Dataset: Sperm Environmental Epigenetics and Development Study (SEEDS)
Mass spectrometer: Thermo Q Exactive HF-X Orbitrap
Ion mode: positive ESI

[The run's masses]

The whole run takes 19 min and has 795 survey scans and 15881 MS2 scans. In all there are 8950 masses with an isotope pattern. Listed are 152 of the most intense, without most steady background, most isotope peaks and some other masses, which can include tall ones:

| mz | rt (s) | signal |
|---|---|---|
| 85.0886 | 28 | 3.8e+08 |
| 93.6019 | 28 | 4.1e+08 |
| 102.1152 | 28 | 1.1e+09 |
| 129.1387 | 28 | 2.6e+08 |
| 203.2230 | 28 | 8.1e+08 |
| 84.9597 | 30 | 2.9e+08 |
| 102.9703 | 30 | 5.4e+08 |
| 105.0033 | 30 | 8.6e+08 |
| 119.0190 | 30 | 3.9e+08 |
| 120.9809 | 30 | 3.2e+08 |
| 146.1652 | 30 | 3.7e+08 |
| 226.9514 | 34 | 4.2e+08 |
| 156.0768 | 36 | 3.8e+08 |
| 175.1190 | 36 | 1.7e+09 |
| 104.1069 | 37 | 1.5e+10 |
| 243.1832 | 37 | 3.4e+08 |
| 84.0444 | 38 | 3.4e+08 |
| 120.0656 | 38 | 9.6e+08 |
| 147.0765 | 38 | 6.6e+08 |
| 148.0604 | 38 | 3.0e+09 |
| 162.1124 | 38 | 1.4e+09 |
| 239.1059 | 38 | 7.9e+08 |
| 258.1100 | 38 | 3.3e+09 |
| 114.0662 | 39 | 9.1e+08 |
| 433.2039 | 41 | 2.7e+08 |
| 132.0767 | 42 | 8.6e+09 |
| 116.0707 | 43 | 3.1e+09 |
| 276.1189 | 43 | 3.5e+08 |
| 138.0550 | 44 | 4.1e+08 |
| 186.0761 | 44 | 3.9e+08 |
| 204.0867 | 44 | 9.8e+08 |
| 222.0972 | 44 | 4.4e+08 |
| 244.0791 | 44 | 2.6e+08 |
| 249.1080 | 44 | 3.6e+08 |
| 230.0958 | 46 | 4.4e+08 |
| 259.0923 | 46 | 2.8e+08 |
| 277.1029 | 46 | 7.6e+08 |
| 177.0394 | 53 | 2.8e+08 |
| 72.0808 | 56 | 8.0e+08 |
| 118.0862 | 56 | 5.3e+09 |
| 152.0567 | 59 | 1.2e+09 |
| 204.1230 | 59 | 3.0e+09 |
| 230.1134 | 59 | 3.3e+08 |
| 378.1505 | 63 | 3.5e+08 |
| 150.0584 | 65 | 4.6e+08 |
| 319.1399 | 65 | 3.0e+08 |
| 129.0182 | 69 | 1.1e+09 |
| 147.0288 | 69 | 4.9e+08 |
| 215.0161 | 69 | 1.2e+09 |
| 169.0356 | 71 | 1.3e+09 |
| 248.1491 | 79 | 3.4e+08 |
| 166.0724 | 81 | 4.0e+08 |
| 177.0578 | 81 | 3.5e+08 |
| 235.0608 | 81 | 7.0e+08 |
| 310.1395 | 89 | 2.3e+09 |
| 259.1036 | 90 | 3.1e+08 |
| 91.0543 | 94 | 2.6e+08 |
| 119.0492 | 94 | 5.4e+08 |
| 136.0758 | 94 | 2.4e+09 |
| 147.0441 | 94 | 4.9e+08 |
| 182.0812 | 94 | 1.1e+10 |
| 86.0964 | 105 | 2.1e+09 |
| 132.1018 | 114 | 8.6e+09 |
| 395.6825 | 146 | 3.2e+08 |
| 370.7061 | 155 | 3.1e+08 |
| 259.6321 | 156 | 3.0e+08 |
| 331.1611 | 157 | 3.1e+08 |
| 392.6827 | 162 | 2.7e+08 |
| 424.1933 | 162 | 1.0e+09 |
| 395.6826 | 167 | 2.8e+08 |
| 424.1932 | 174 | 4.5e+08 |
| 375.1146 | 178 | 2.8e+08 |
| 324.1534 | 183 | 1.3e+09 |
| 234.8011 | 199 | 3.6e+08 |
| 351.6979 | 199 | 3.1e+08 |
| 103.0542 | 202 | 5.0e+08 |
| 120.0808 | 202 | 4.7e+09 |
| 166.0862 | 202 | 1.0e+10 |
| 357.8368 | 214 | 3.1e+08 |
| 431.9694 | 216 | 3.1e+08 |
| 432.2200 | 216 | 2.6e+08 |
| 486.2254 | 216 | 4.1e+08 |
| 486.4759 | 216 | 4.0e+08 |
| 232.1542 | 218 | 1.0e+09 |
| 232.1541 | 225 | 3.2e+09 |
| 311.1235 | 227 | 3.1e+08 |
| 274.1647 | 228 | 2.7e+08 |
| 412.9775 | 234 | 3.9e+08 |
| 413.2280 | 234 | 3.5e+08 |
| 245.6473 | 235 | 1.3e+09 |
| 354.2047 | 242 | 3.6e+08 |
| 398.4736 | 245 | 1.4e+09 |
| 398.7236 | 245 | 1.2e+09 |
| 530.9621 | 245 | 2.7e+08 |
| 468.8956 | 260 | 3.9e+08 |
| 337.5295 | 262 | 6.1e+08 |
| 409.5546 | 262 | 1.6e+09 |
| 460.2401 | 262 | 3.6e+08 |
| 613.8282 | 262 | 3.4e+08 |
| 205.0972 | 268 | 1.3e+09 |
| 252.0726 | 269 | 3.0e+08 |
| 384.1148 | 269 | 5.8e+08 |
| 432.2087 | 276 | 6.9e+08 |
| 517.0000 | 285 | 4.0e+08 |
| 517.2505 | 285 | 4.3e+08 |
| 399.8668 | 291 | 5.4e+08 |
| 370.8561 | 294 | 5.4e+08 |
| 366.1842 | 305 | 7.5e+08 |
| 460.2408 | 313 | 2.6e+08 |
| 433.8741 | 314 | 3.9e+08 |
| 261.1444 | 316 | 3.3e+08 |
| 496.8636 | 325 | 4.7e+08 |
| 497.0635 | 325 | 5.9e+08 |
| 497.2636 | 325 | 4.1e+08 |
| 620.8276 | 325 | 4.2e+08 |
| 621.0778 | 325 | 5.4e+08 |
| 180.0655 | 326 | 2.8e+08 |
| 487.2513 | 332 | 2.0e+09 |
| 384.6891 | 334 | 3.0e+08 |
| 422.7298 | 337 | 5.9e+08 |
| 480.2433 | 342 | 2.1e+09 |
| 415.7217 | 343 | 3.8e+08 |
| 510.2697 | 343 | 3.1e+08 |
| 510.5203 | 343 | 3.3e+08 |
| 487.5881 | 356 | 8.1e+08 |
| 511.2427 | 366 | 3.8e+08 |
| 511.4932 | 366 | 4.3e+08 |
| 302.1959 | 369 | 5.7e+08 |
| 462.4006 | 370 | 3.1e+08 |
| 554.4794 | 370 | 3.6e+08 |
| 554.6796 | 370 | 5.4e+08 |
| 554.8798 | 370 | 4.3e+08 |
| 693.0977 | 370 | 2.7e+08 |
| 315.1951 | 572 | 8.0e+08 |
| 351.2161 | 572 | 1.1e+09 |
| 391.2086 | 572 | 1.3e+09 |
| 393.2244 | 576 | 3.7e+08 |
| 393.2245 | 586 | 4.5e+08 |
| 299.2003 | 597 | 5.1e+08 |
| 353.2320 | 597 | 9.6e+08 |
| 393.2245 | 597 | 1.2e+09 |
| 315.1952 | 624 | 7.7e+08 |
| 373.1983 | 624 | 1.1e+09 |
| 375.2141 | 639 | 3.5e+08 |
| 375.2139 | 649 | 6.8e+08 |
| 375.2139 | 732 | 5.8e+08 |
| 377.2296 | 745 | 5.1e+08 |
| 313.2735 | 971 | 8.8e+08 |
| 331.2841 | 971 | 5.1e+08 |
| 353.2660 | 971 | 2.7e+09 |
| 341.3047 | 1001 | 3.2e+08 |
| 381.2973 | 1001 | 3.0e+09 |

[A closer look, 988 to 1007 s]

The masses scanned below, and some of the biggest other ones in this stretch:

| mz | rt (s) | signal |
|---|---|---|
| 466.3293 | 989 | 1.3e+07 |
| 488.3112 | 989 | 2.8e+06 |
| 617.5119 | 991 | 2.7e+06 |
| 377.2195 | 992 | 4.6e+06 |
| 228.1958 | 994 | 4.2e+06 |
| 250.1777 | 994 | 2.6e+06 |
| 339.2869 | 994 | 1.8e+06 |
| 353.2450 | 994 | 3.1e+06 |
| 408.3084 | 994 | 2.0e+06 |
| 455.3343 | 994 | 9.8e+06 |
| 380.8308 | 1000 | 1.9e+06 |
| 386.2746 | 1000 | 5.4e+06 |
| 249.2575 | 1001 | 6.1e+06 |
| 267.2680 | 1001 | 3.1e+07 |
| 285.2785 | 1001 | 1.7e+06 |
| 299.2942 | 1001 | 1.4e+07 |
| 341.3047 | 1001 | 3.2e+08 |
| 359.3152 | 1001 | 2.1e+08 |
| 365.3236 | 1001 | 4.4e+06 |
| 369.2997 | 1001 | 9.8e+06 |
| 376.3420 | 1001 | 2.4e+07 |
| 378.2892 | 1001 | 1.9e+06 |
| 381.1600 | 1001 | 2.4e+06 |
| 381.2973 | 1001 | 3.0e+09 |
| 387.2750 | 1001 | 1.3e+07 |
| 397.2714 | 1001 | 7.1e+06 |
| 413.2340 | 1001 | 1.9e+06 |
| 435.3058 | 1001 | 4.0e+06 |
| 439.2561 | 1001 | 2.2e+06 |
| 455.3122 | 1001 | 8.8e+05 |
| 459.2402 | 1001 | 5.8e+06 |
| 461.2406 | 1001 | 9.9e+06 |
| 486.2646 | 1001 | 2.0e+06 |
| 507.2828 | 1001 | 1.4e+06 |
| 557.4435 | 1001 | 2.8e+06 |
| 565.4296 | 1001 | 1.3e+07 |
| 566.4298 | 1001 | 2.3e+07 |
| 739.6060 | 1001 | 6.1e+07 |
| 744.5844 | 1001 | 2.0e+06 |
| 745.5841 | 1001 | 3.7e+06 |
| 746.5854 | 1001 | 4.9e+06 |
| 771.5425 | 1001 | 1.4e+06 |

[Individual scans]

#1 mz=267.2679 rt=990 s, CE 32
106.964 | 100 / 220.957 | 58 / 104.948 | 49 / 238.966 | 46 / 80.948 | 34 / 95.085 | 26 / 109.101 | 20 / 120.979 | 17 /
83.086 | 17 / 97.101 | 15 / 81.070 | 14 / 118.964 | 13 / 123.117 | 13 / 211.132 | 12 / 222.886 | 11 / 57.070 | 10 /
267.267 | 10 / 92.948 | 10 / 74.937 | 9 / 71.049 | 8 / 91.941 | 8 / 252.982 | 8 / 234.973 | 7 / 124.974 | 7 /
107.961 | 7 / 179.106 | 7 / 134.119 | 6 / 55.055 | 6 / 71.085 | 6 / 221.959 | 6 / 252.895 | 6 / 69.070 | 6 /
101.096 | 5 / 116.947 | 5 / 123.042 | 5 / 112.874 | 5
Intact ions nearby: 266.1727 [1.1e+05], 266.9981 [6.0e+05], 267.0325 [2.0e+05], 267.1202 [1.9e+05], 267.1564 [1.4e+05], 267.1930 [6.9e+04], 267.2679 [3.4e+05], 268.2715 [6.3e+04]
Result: Best ion formula, uncertain: C18H35O+. Some main peaks are unassigned, so the spectrum may be mixed. The spectrum may be mixed.

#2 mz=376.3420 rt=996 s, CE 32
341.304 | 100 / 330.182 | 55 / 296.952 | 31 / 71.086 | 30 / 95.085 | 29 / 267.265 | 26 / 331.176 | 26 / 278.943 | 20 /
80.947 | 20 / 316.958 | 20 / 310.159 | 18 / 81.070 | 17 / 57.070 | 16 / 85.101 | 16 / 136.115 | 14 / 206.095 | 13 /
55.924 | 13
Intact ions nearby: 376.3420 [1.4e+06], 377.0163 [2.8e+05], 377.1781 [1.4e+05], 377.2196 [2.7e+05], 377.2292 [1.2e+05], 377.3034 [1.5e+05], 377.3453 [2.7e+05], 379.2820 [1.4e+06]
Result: Likely the lipid MG 18:0 (C21H42O4, [M+NH4]+).

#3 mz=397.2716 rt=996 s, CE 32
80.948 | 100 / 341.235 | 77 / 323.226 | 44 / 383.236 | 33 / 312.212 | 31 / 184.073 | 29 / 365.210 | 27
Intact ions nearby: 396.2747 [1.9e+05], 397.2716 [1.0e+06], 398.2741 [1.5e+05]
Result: Appears at about the same time as scan 2, and the two masses fit one molecule, C21H42O4, as [M+NH4]+ there and [M+K]+ here. The ion is then C21H42KO4+.

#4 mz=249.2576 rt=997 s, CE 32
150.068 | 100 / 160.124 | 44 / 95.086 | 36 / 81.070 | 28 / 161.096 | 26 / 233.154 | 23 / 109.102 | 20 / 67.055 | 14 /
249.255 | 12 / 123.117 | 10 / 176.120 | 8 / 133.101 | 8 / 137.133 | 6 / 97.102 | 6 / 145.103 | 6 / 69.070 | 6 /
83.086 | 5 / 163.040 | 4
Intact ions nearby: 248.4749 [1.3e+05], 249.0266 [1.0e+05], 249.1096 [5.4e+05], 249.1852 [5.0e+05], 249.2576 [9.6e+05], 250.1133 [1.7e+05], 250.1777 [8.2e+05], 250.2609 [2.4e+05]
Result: The ion is C18H33+. The spectrum may be mixed.

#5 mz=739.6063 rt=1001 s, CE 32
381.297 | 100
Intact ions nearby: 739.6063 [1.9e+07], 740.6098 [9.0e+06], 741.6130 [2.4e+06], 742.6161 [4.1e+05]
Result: Elutes with scan 2, and together they fit one molecule, C21H42O4, as [M+NH4]+ there and [2M+Na]+ here. The ion is then C42H84NaO8+.
Annotated peaks:
  381.297 C21H42NaO4+

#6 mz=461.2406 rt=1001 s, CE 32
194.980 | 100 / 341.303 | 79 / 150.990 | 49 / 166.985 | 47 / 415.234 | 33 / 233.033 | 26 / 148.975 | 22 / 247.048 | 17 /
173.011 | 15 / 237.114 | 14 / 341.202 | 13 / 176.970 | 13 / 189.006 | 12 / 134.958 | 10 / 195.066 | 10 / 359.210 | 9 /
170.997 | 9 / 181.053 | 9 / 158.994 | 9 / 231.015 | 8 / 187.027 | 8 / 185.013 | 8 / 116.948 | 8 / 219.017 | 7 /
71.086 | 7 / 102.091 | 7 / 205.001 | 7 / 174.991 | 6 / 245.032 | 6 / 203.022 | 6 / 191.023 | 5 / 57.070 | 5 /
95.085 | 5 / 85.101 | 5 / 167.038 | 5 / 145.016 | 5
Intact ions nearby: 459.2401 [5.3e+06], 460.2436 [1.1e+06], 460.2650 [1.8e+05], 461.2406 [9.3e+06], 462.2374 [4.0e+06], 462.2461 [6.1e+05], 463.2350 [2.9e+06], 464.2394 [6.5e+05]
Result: Fragments with one fitting formula: 102.091 C5H12NO+, 71.086 C5H11+, 57.070 C4H9+.

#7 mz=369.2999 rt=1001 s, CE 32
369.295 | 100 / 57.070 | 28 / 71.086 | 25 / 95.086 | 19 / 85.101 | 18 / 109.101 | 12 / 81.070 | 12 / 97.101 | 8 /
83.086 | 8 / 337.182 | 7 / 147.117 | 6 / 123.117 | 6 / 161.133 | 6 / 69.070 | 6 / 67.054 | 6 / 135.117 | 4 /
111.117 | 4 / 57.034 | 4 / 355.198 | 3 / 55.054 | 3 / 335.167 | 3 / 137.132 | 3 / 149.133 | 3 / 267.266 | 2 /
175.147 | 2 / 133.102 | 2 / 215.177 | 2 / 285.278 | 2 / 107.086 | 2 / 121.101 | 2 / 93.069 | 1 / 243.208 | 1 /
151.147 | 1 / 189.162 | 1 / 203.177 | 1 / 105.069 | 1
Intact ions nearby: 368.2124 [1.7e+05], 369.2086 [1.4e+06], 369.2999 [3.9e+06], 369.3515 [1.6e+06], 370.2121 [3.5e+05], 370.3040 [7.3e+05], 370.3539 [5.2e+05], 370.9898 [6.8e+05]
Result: Ranked ion formulas (unconfirmed): C22H41O4+ 0.87. If right, neutral C22H40O4, [M+H]+. Under C22H41O4+: fragment formulas: 285.278 C18H37O2+, 175.147 C13H19+, 161.133 C12H17+, 149.133 C11H17+, 147.117 C11H15+, 137.132 C10H17+, 135.117 C10H15+, 133.102 C10H13+, 123.117 C9H15+, 121.101 C9H13+, 111.117 C8H15+, 109.101 C8H13+, 107.086 C8H11+, 97.101 C7H13+, 95.086 C7H11+, 93.069 C7H9+, 85.101 C6H13+, 83.086 C6H11+, 81.070 C6H9+, 71.086 C5H11+, 69.070 C5H9+, 67.054 C5H7+, 57.070 C4H9+, 57.034 C3H5O+, 55.054 C4H7+.

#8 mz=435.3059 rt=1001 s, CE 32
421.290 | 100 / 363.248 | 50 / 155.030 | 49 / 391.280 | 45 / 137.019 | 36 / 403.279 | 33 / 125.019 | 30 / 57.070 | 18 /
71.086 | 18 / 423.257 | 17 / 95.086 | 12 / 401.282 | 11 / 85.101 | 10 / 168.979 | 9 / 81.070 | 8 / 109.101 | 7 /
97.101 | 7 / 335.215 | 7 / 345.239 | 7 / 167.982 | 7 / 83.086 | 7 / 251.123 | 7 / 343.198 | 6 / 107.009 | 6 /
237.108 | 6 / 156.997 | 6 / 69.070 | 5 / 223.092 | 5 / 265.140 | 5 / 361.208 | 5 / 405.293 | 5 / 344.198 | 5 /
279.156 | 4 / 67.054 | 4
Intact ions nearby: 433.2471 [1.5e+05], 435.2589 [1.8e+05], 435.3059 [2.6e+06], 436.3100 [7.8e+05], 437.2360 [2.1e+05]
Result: Mass differences fit CH4O to 403.279. Fragments with one fitting formula: 109.101 C8H13+, 97.101 C7H13+, 95.086 C7H11+, 85.101 C6H13+, 83.086 C6H11+, 81.070 C6H9+, 71.086 C5H11+, 69.070 C5H9+, 57.070 C4H9+.

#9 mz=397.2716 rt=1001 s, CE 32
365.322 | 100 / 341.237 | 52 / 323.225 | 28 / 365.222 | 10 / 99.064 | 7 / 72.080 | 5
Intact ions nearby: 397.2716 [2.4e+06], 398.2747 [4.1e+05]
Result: Elutes with scan 2, and the two masses fit one molecule, C21H42O4, as [M+NH4]+ there and [M+K]+ here. That would make the ion C21H42KO4+.

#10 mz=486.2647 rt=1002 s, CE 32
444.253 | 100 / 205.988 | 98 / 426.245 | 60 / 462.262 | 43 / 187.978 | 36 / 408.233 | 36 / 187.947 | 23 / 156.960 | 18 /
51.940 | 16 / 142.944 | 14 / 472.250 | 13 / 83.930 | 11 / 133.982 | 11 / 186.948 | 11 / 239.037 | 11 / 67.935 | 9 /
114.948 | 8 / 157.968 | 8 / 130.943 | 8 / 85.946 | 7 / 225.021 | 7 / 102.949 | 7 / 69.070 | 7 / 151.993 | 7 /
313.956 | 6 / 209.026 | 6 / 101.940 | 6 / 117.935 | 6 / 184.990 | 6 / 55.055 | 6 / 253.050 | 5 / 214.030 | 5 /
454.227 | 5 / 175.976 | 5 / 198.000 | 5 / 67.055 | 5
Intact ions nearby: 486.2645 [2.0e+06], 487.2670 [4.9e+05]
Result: Mass differences fit C2H4O2 to 426.245. Fragments with one fitting formula: 69.070 C5H9+, 55.055 C4H7+.

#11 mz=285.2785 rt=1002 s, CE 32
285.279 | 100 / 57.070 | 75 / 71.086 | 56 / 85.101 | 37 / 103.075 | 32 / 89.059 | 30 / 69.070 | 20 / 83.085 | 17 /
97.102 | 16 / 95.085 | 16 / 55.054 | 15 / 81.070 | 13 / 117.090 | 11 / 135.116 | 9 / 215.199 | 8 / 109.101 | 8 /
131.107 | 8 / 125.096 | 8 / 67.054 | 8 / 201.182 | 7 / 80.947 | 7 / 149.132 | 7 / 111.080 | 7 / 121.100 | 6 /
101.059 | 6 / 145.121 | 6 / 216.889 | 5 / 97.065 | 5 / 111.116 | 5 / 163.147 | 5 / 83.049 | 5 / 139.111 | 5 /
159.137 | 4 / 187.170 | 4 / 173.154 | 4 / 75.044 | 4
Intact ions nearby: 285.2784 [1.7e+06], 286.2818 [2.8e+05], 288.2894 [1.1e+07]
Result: Tentatively stearic acid, CCCCCCCCCCCCCCCCCC(=O)O or a related isomer (C18H36O2, [M+H]+). Confidence 0.51. Likely class: Fatty Acyls.
Annotated peaks:
  55.054 C4H7+
  57.070 C4H9+
  67.054 C5H7+
  69.070 C5H9+
  71.086 C5H11+
  75.044 C3H7O2+
  81.070 C6H9+
  83.049 C5H7O+
  83.085 C6H11+
  85.101 C6H13+
  95.085 C7H11+
  97.065 C6H9O+
  97.102 C7H13+
  103.075 C5H11O2+
  109.101 C8H13+
  111.080 C7H11O+
  111.116 C8H15+
  117.090 C6H13O2+
  121.100 C9H13+
  125.096 C8H13O+
  131.107 C7H15O2+
  135.116 C10H15+
  139.111 C9H15O+
  149.132 C11H17+
  159.137 C9H19O2+
  173.154 C10H21O2+
  187.170 C11H23O2+
  285.279 C18H37O2+ precursor

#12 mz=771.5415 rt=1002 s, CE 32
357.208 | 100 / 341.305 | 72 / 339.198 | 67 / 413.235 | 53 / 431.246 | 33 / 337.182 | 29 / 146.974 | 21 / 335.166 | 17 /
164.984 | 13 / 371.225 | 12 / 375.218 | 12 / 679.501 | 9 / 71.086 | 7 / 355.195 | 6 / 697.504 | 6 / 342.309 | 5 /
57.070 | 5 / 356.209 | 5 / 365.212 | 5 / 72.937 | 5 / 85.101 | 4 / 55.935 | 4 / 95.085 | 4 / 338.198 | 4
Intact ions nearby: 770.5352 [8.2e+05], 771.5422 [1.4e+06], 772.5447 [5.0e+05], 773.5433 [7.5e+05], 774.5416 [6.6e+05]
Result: Fragments with one fitting formula: 71.086 C5H11+, 57.070 C4H9+.

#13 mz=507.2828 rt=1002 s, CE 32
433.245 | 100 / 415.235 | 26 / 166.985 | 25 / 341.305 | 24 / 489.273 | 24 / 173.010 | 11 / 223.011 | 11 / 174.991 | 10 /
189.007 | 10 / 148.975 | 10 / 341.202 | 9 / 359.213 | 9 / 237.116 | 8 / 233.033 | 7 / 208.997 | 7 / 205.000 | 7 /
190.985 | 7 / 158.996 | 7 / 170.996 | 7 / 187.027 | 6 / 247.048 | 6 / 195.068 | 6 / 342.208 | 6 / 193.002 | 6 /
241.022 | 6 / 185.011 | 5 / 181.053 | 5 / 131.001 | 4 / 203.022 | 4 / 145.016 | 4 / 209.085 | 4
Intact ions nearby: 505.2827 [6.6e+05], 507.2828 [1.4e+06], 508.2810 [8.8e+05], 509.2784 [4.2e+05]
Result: Mass differences fit H2O to 489.273. Ranked ion formulas (unconfirmed): C23H44N2O8P+ 0.18.

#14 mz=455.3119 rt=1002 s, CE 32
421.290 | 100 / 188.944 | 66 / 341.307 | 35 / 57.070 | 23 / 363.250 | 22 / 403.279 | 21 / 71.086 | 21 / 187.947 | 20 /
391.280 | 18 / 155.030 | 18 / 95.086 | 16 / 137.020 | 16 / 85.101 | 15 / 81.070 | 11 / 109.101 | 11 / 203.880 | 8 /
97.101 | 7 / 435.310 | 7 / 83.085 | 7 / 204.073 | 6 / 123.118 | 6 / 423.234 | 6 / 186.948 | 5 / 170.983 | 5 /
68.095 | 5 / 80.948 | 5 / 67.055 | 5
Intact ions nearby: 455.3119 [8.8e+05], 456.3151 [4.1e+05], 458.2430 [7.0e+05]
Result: Fragments with one fitting formula: 109.101 C8H13+, 97.101 C7H13+, 95.086 C7H11+, 85.101 C6H13+, 83.085 C6H11+, 81.070 C6H9+, 71.086 C5H11+, 57.070 C4H9+.

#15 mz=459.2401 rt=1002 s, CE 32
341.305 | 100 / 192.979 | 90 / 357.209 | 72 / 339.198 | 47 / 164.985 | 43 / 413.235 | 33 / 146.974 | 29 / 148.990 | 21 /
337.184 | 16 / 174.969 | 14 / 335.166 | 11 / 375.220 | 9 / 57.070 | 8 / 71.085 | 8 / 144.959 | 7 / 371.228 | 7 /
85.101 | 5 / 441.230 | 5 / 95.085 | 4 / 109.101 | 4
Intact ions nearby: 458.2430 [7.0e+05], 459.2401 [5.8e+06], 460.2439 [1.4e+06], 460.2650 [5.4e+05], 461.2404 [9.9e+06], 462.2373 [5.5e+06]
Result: Mass differences fit CH2O2 to 413.235. Fragments with one fitting formula: 85.101 C6H13+, 71.085 C5H11+, 57.070 C4H9+. Ranked ion formulas (unconfirmed): C21H42NaO5P2+ 0.08.

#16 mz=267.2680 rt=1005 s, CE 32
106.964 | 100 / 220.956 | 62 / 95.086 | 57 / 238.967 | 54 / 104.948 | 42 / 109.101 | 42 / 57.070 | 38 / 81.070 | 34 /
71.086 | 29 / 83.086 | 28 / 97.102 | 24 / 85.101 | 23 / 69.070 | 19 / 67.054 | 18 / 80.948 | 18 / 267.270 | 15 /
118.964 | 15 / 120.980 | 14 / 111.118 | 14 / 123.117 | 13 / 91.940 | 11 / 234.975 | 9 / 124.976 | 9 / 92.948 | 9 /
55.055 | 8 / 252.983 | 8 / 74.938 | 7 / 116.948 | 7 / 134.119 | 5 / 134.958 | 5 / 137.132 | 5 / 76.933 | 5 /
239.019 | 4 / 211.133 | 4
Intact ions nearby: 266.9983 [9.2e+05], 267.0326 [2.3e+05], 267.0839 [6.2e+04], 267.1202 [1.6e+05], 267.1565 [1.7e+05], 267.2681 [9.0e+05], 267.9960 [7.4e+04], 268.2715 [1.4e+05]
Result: Comes out with scan 11, and together they fit one molecule, C18H36O2, as [M+H]+ there and [M+H-H2O]+ here. So this ion is probably C18H35O+.
Annotated peaks:
  55.055 C4H7+
  57.070 C4H9+
  67.054 C5H7+
  69.070 C5H9+
  71.086 C5H11+
  81.070 C6H9+
  83.086 C6H11+
  85.101 C6H13+
  95.086 C7H11+
  97.102 C7H13+
  109.101 C8H13+
  111.118 C8H15+
  123.117 C9H15+
  137.132 C10H17+
  267.270 C18H35O+ precursor

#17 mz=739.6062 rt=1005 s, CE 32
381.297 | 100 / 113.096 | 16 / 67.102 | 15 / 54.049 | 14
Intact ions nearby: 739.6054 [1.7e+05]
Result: Elutes with scan 2, and the two masses fit one molecule, C21H42O4, as [M+NH4]+ there and [2M+Na]+ here. So this ion is probably C42H84NaO8+.
Annotated peaks:
  113.096 C7H13O+
  381.297 C21H42NaO4+

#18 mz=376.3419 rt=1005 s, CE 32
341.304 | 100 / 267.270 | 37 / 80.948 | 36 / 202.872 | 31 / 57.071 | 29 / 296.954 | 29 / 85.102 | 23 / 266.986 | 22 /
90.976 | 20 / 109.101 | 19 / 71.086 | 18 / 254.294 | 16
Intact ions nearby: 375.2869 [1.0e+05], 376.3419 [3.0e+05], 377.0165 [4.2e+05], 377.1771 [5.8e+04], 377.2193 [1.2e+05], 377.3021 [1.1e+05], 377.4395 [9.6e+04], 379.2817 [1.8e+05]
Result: The ion is C21H46NO4+. This scan alone may not settle the call. The spectrum may be mixed.

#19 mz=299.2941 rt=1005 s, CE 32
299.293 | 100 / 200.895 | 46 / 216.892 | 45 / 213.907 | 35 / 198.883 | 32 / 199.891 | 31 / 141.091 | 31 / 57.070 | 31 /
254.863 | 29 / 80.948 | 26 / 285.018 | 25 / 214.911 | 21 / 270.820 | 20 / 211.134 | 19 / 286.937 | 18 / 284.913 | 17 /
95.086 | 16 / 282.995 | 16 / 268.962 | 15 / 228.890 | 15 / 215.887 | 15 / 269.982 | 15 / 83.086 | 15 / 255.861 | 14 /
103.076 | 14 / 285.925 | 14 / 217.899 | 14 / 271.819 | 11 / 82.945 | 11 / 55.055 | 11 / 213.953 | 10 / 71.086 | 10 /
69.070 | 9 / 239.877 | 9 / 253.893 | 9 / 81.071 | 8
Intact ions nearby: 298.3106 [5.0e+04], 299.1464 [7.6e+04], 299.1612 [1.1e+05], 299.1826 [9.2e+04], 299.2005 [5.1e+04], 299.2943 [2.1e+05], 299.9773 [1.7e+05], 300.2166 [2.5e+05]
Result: Fragments with one fitting formula: 103.076 C5H11O2+, 95.086 C7H11+, 83.086 C6H11+, 71.086 C5H11+, 69.070 C5H9+, 57.070 C4H9+, 55.055 C4H7+. The spectrum may be mixed.

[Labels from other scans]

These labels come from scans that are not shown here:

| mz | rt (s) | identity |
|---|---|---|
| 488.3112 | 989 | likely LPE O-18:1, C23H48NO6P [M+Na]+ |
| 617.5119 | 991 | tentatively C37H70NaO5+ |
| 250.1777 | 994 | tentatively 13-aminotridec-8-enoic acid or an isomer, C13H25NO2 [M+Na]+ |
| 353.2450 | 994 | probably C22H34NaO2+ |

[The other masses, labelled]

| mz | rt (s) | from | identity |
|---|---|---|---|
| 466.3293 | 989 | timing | probably [M+H]+ of the molecule that gives 488.3112 (likely LPE O-18:1) |
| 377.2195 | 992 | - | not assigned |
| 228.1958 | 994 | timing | probably [M+H]+ of the molecule that gives 250.1777 (tentatively 13-aminotridec-8-enoic acid or an isomer) |
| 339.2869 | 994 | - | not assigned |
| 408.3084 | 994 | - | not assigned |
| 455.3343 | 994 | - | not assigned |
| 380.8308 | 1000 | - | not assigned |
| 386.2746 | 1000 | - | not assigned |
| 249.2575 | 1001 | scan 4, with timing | probably [M+H-2H2O]+ of the molecule that gives 285.2785 (tentatively stearic acid or an isomer) |
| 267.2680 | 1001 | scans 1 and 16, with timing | probably [M+H-H2O]+ of the molecule that gives 285.2785 (tentatively stearic acid or an isomer) |
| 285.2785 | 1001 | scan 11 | tentatively stearic acid or an isomer, C18H36O2 [M+H]+ |
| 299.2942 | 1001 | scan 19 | not assigned |
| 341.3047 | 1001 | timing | probably [M+H-H2O]+ of the molecule that gives 376.3420 (likely MG 18:0) |
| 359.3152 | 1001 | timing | probably [M+H]+ of the molecule that gives 376.3420 (likely MG 18:0) |
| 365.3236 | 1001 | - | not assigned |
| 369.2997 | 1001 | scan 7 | not assigned |
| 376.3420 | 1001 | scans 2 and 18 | likely MG 18:0, C21H42O4 [M+NH4]+ |
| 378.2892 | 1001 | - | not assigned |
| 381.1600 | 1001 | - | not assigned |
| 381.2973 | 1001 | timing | probably [M+Na]+ of the molecule that gives 376.3420 (likely MG 18:0) |
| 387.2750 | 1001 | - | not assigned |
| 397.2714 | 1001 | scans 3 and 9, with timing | probably [M+K]+ of the molecule that gives 376.3420 (likely MG 18:0) |
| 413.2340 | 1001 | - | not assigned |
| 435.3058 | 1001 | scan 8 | not assigned |
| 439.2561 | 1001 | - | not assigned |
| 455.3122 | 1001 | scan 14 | not assigned |
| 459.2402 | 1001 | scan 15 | not assigned |
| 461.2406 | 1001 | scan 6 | not assigned |
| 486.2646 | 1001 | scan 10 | not assigned |
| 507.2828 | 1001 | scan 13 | not assigned |
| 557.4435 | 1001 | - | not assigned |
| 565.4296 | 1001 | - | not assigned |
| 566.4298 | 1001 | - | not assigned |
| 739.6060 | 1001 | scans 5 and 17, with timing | probably [2M+Na]+ of the molecule that gives 376.3420 (likely MG 18:0) |
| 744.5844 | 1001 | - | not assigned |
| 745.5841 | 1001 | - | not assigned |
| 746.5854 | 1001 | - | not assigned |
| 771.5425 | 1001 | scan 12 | not assigned |

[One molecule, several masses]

- At 989 s, 2 masses probably come from one molecule, likely LPE O-18:1 (C23H48NO6P): 488.3112 [M+Na]+ and 466.3293 [M+H]+.
- At 994 s, 2 masses probably come from one molecule, tentatively 13-aminotridec-8-enoic acid or an isomer (C13H25NO2): 250.1777 [M+Na]+ and 228.1958 [M+H]+.
- At 1001 s, 6 masses probably come from one molecule, likely MG 18:0 (C21H42O4): 376.3420 [M+NH4]+, 359.3152 [M+H]+, 381.2973 [M+Na]+, 397.2714 [M+K]+, 341.3047 [M+H-H2O]+ and 739.6060 [2M+Na]+.
- At 1001 s, 3 masses probably come from one molecule, tentatively stearic acid or an isomer (C18H36O2): 285.2785 [M+H]+, 267.2680 [M+H-H2O]+ and 249.2575 [M+H-2H2O]+.